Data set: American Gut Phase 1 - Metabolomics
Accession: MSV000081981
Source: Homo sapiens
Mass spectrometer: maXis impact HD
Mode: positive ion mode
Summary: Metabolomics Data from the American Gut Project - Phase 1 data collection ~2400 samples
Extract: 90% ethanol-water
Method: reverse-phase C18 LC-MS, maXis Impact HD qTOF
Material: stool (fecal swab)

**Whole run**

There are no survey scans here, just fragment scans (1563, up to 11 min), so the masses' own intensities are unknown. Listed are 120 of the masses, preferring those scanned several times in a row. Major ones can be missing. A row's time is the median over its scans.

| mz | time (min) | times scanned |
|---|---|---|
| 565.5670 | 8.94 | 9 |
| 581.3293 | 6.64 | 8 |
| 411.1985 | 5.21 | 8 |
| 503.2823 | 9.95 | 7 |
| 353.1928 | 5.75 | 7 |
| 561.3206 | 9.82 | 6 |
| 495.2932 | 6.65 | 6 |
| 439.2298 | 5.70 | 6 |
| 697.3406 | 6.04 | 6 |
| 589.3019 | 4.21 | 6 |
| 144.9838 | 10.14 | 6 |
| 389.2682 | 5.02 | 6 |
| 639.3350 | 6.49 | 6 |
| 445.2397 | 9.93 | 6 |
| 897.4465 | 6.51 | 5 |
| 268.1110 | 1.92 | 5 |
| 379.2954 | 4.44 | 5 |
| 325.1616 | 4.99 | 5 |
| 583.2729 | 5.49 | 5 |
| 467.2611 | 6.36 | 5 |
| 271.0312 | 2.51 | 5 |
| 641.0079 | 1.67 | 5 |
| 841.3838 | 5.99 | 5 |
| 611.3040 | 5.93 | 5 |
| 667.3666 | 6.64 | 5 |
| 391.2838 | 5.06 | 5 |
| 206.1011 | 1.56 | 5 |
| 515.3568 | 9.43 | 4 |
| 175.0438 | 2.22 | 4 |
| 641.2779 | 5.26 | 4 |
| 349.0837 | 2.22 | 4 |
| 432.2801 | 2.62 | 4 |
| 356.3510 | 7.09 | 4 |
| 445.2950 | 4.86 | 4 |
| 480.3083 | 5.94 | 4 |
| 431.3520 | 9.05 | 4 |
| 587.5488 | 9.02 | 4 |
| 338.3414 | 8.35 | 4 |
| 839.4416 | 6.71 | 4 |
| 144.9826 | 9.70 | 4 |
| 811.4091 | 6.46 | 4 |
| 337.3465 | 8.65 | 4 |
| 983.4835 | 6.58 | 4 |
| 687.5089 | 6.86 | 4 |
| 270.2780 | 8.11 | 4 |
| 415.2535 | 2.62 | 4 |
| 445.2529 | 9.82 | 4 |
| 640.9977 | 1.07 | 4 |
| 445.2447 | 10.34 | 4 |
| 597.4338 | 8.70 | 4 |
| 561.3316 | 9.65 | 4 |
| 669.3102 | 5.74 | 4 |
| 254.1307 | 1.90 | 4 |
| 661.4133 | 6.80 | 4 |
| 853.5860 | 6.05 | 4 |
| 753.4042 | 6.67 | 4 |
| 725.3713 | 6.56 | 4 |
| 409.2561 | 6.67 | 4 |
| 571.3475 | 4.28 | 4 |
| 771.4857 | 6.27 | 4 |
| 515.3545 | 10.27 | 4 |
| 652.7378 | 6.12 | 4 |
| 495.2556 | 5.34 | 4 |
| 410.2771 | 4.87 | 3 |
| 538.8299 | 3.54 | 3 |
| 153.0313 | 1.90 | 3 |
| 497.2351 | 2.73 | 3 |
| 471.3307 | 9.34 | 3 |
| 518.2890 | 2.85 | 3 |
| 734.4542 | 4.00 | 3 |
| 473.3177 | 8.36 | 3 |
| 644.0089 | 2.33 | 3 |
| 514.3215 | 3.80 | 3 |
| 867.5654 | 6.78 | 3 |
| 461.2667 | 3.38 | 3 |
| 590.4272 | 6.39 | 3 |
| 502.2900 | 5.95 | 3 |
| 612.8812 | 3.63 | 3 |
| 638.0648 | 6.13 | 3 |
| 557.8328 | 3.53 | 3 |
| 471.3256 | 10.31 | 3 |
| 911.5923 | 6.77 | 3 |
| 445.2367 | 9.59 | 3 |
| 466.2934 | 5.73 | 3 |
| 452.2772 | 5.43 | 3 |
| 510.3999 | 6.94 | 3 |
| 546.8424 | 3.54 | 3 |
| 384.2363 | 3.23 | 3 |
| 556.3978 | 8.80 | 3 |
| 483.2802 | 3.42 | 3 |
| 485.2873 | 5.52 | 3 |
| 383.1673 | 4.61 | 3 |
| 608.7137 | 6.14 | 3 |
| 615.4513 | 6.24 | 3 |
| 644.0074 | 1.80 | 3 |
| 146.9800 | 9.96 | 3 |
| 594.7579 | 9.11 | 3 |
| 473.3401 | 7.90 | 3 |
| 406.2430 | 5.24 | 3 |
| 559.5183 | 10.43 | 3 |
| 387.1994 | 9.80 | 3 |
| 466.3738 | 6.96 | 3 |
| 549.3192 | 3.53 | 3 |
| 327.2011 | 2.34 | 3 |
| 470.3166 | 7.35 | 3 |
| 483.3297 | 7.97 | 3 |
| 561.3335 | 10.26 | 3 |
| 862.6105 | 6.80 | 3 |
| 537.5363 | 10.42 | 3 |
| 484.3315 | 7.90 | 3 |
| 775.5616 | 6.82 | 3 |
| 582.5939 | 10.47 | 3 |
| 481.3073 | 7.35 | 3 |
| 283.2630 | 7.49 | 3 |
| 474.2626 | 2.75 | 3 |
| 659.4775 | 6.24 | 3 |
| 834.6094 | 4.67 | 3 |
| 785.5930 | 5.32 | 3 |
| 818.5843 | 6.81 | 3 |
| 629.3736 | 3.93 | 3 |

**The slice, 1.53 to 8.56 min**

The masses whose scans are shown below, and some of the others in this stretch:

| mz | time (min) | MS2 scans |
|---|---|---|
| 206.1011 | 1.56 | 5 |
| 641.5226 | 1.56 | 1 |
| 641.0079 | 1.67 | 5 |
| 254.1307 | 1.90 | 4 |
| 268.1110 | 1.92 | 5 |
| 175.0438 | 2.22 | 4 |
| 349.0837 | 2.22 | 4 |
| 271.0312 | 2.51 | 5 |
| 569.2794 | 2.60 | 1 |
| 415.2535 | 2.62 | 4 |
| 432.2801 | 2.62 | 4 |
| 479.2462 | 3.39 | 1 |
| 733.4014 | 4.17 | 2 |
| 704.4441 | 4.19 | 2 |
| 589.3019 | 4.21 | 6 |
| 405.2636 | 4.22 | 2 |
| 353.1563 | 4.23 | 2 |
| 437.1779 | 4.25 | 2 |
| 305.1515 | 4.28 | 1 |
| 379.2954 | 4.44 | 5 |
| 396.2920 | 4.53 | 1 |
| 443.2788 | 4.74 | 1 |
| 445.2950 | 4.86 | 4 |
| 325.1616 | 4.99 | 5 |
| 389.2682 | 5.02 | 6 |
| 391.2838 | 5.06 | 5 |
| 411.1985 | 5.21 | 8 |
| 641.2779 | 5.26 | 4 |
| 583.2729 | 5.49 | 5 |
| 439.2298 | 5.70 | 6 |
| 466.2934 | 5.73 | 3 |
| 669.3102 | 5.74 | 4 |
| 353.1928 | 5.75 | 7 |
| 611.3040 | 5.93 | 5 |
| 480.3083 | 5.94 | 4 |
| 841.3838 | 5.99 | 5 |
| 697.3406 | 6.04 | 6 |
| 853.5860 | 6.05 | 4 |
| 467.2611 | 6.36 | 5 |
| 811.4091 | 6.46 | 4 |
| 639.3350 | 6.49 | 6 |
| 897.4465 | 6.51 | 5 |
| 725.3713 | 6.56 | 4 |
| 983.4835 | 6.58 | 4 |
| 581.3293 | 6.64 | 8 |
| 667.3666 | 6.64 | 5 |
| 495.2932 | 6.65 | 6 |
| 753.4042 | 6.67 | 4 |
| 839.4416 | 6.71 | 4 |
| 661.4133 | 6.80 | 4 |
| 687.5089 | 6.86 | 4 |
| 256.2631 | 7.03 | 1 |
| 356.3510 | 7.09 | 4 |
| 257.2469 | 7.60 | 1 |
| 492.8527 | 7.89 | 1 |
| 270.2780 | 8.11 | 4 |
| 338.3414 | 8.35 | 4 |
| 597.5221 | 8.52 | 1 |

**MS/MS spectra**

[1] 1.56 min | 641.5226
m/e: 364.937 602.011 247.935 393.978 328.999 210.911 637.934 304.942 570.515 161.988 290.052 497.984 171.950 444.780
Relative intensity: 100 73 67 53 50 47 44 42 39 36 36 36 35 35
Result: Reads as inorganic or metal-containing ion.

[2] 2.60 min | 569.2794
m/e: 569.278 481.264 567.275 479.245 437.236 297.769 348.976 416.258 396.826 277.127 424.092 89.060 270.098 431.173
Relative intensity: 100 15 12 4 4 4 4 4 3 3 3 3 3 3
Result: Precursor loses C5H8O4 to 437.236. Fragments with one fitting formula: 89.060 C4H9O2+.

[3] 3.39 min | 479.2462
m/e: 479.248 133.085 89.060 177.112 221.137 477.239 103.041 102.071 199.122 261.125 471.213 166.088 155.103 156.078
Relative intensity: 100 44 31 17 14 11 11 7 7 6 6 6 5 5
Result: Ion formula C20H40NaO11+; adduct and structure open. Another ion of the same compound would help confirm this.
Fragment ions:
- 89.060 C4H9O2+
- 133.085 C6H13O3+
- 177.112 C8H17O4+
- 221.137 C10H21O5+
- 479.248 precursor

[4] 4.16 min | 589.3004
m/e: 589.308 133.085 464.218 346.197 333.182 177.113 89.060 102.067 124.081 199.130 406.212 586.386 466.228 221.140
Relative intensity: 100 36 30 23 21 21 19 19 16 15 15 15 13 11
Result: Fragments with one fitting formula: 89.060 C4H9O2+.

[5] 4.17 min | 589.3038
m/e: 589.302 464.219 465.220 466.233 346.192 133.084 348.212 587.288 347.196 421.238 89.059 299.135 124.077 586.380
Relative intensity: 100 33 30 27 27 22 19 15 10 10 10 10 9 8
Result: C33H41N4O6+; most likely C33H40N4O6 as [M+H]+. No structure assigned. A better scan would help confirm this.
Fragment ions:
- 299.135 C12H19N4O5+
- 346.192 C22H24N3O+
- 348.212 C15H30N3O6+
- 466.233 C26H32N3O5+
- 589.302 precursor
Possible structures for C33H40N4O6 [M+H]+ (probability):
- C=CC1=C(C)C(CC2=NC(=Cc3[nH]c(CC4NC(=O)C(C)=C4CC)c(C)c3CCC(=O)O)C(CCC(=O)O)=C2C)NC1=O (0.27)
- CCC1=C(C)C(C=c2[nH]c(=Cc3[nH]c(CC4NC(=O)C(C)=C4CC)c(C)c3CCC(=O)O)c(CCC(=O)O)c2C)=NC1=O (0.03)
- CCC1=C(C)C(=O)N=C1C=c1[nH]c(=Cc2[nH]c(CC3NC(=O)C(CC)=C3C)c(C)c2CCC(=O)O)c(CCC(=O)O)c1C (0.03)
- other (0.67)

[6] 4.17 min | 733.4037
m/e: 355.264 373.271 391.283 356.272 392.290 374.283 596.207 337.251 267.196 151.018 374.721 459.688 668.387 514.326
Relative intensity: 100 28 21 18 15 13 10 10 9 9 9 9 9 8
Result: No confident match or formula.

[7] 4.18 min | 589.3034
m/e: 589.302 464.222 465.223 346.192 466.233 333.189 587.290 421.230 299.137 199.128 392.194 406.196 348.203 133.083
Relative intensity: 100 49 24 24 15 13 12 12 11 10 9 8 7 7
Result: C33H41N4O6+; most likely C33H40N4O6 as [M+H]+. No structure assigned. A better scan would help confirm this.
Fragment ions:
- 299.137 C17H19N2O3+
- 346.192 C22H24N3O+
- 348.203 C19H28N2O4+•
- 406.196 C20H28N3O6+
- 421.230 C22H33N2O6+
- 464.222 C31H30NO3+
- 466.233 C26H32N3O5+
- 589.302 precursor
Possible structures for C33H40N4O6 [M+H]+ (probability):
- C=CC1=C(C)C(CC2=NC(=Cc3[nH]c(CC4NC(=O)C(C)=C4CC)c(C)c3CCC(=O)O)C(CCC(=O)O)=C2C)NC1=O (0.27)
- CCC1=C(C)C(C=c2[nH]c(=Cc3[nH]c(CC4NC(=O)C(C)=C4CC)c(C)c3CCC(=O)O)c(CCC(=O)O)c2C)=NC1=O (0.03)
- CCC1=C(C)C(=O)N=C1C=c1[nH]c(=Cc2[nH]c(CC3NC(=O)C(CC)=C3C)c(C)c2CCC(=O)O)c(CCC(=O)O)c1C (0.03)
- other (0.67)

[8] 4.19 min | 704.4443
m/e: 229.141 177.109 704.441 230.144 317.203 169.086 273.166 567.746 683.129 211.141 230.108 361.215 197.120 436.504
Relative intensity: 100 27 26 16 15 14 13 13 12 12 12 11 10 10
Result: Ion formula C32H66NO15+; adduct and structure open. A better scan would help confirm this. Some main peaks are unassigned, so the spectrum may be mixed.

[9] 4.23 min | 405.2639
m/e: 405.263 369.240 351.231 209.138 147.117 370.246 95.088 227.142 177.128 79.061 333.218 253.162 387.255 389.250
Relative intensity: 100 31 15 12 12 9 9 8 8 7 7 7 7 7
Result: Ion formula C24H37O5+; adduct and structure open.

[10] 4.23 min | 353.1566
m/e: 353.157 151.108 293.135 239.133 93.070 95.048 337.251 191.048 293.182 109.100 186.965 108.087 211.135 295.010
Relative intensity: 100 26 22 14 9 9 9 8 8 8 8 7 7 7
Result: Best ion formula, uncertain: C16H26NaO7+.

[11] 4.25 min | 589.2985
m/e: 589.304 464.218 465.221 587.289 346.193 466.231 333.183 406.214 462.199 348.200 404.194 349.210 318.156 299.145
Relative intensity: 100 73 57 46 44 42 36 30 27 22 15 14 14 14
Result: C33H41N4O6+; most likely C33H40N4O6 as [M+H]+. No structure assigned.
Fragment ions:
- 318.156 C17H22N2O4+•
- 349.210 C19H29N2O4+
- 462.199 C26H28N3O5+
- 464.218 C26H30N3O5+
- 466.231 C26H32N3O5+
- 589.304 precursor
Possible structures for C33H40N4O6 [M+H]+ (probability):
- CC=C1C(=Cc2[nH]c(C=C3N=C(CC4NC(=O)C(CC)=C4C)C(C)=C3CCC(=O)O)c(CCC(=O)O)c2C)NC(=O)C1C (in silico) (0.11)
- other (0.89)

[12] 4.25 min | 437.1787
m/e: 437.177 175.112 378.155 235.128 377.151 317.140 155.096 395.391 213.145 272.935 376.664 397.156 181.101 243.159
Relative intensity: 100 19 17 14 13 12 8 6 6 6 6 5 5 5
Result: Best ion formula, uncertain: C20H30NaO9+.

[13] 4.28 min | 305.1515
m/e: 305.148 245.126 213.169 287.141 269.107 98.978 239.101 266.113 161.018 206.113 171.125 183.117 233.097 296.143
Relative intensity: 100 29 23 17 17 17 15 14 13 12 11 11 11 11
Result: Precursor loses H2O to 287.141.

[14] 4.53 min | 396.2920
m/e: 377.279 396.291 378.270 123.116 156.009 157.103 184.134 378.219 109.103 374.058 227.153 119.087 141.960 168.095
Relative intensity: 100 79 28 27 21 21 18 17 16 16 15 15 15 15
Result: Fragments with one fitting formula: 123.116 C9H15+.

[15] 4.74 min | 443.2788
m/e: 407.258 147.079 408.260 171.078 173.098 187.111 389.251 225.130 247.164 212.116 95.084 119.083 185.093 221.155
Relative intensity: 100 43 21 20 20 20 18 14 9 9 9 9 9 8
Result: Ion formula C27H39O5+; adduct and structure open.
Fragment ions:
- 147.079 C10H11O+
- 187.111 C13H15O+
- 407.258 C27H35O3+ loss of 2 H2O

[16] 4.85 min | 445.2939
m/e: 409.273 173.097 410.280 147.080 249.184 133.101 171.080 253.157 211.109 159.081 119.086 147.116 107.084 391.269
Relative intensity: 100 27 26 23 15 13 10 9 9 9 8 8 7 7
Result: C27H41O5+; most likely C27H40O5 as [M+H]+. No structure assigned. Likely class: Steroids and steroid derivatives.
Fragment ions:
- 119.086 C9H11+
- 133.101 C10H13+
- 147.080 C10H11O+
- 147.116 C11H15+
- 159.081 C11H11O+
- 171.080 C12H11O+
- 249.184 C16H25O2+
- 253.157 C18H21O+
- 409.273 C27H37O3+ loss of 2 H2O
- 410.280 C27H38O3+•

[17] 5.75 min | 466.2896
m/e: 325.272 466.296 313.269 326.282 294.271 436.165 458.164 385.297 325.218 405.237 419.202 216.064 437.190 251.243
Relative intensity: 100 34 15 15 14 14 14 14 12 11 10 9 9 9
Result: Ion formula C22H45NO7P+; adduct and structure open. A better scan would help confirm this.
Fragment ions:
- 325.272 C20H37O3+
- 466.296 precursor

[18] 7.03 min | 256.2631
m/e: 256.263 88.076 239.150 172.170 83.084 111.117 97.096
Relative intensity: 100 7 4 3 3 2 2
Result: C16H34NO+; most likely C16H33NO as [M+H]+. No structure assigned.
Fragment ions:
- 83.084 C6H11+
- 88.076 C4H10NO+
- 111.117 C8H15+
- 172.170 C10H22NO+ loss of C6H12
- 256.263 precursor
Possible structures for C16H33NO [M+H]+ (probability):
- Palmitamide, CCCCCCCCCCCCCCCC(N)=O (0.18)
- other (0.82)

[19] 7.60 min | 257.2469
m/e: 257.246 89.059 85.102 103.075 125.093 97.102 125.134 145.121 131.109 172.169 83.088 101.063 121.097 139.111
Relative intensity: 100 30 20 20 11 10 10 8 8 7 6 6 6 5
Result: C16H33O2+; most likely C16H32O2 as [M+H]+. No structure assigned. Likely class: Fatty Acyls.
Fragment ions:
- 85.102 C6H13+
- 97.102 C7H13+
- 103.075 C5H11O2+
- 139.111 C9H15O+
- 257.246 precursor
Possible structures for C16H32O2 [M+H]+ (probability):
- Methyl pentadecanoate, CCCCCCCCCCCCCCC(=O)OC (0.12)
- Ethyl myristate, CCCCCCCCCCCCCC(=O)OCC (0.06)
- Palmitic acid, CCCCCCCCCCCCCCCC(=O)O (0.05)
- other (0.77)

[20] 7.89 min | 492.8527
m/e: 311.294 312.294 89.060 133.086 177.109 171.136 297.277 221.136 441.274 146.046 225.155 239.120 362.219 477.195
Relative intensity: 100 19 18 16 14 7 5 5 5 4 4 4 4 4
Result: Fragments with one fitting formula: 133.086 C6H13O3+, 89.060 C4H9O2+.

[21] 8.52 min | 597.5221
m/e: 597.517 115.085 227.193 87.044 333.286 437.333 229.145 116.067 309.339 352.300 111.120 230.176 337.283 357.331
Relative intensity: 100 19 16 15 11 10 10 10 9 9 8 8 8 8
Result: Best ion formula, uncertain: C35H69N2O5+. A better scan would help confirm this.

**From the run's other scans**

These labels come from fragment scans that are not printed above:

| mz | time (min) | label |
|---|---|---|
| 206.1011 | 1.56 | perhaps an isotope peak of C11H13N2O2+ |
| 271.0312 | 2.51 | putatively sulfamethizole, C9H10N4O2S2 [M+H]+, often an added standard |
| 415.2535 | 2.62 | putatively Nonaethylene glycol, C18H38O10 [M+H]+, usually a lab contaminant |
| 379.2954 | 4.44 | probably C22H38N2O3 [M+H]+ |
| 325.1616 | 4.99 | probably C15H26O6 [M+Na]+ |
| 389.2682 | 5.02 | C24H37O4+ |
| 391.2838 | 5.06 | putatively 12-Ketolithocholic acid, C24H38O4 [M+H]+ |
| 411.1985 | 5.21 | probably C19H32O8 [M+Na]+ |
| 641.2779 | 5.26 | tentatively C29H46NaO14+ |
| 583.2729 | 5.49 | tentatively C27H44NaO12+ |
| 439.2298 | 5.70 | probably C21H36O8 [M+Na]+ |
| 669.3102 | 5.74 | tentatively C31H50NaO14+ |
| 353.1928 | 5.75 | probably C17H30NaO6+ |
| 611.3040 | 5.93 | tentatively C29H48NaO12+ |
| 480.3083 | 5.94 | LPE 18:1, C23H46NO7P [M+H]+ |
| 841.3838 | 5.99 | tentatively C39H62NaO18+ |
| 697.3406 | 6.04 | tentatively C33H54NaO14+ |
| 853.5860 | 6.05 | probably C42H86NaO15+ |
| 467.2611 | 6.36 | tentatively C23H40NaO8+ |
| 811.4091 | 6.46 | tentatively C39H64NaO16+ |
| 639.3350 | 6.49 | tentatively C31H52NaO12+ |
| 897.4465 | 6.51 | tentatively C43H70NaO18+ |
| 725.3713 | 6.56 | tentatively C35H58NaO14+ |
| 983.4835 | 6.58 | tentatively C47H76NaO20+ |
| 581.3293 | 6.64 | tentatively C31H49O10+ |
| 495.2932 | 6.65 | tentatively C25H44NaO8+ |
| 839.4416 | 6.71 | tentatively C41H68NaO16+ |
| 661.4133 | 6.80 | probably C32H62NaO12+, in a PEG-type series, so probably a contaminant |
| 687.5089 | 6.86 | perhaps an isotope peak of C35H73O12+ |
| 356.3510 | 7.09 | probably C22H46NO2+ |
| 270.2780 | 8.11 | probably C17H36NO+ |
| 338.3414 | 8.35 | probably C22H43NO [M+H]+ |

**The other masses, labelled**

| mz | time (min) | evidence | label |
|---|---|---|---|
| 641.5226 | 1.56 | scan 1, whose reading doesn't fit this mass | unknown |
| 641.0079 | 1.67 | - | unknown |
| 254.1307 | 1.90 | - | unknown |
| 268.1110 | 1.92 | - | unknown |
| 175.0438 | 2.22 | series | probably a PEG-type polymer or detergent, in a series 44.026 Da apart in neutral mass |
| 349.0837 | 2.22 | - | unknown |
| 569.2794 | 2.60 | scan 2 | unknown |
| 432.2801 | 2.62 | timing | probably [M+NH4]+ of the molecule that gives 415.2535 (putatively Nonaethylene glycol), usually a lab contaminant |
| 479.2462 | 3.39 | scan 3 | probably C20H40NaO11+, in a PEG-type series, so probably a contaminant |
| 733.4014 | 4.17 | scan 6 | unknown |
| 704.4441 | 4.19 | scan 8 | probably C32H66NO15+ (the spectrum may be mixed) |
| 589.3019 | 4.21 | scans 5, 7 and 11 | probably C33H40N4O6 [M+H]+ |
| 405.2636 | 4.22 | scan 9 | probably C24H37O5+ |
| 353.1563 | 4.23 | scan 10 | tentatively C16H26NaO7+ |
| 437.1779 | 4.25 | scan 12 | tentatively C20H30NaO9+ |
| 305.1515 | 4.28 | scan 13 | unknown |
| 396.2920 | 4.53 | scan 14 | unknown |
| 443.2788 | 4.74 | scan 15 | C27H39O5+ |
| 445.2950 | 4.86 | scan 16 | probably C27H40O5 [M+H]+ |
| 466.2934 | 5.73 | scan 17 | probably C22H45NO7P+ |
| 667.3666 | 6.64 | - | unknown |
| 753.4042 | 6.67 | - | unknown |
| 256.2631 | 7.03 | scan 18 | probably C16H33NO [M+H]+ |
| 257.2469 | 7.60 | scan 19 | probably C16H32O2 [M+H]+ |
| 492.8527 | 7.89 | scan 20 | unknown |
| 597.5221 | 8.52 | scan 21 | tentatively C35H69N2O5+ |

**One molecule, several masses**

- At 2.62 min, 2 masses probably come from one molecule, putatively Nonaethylene glycol (C18H38O10), usually a lab contaminant: 415.2535 [M+H]+ and 432.2801 [M+NH4]+.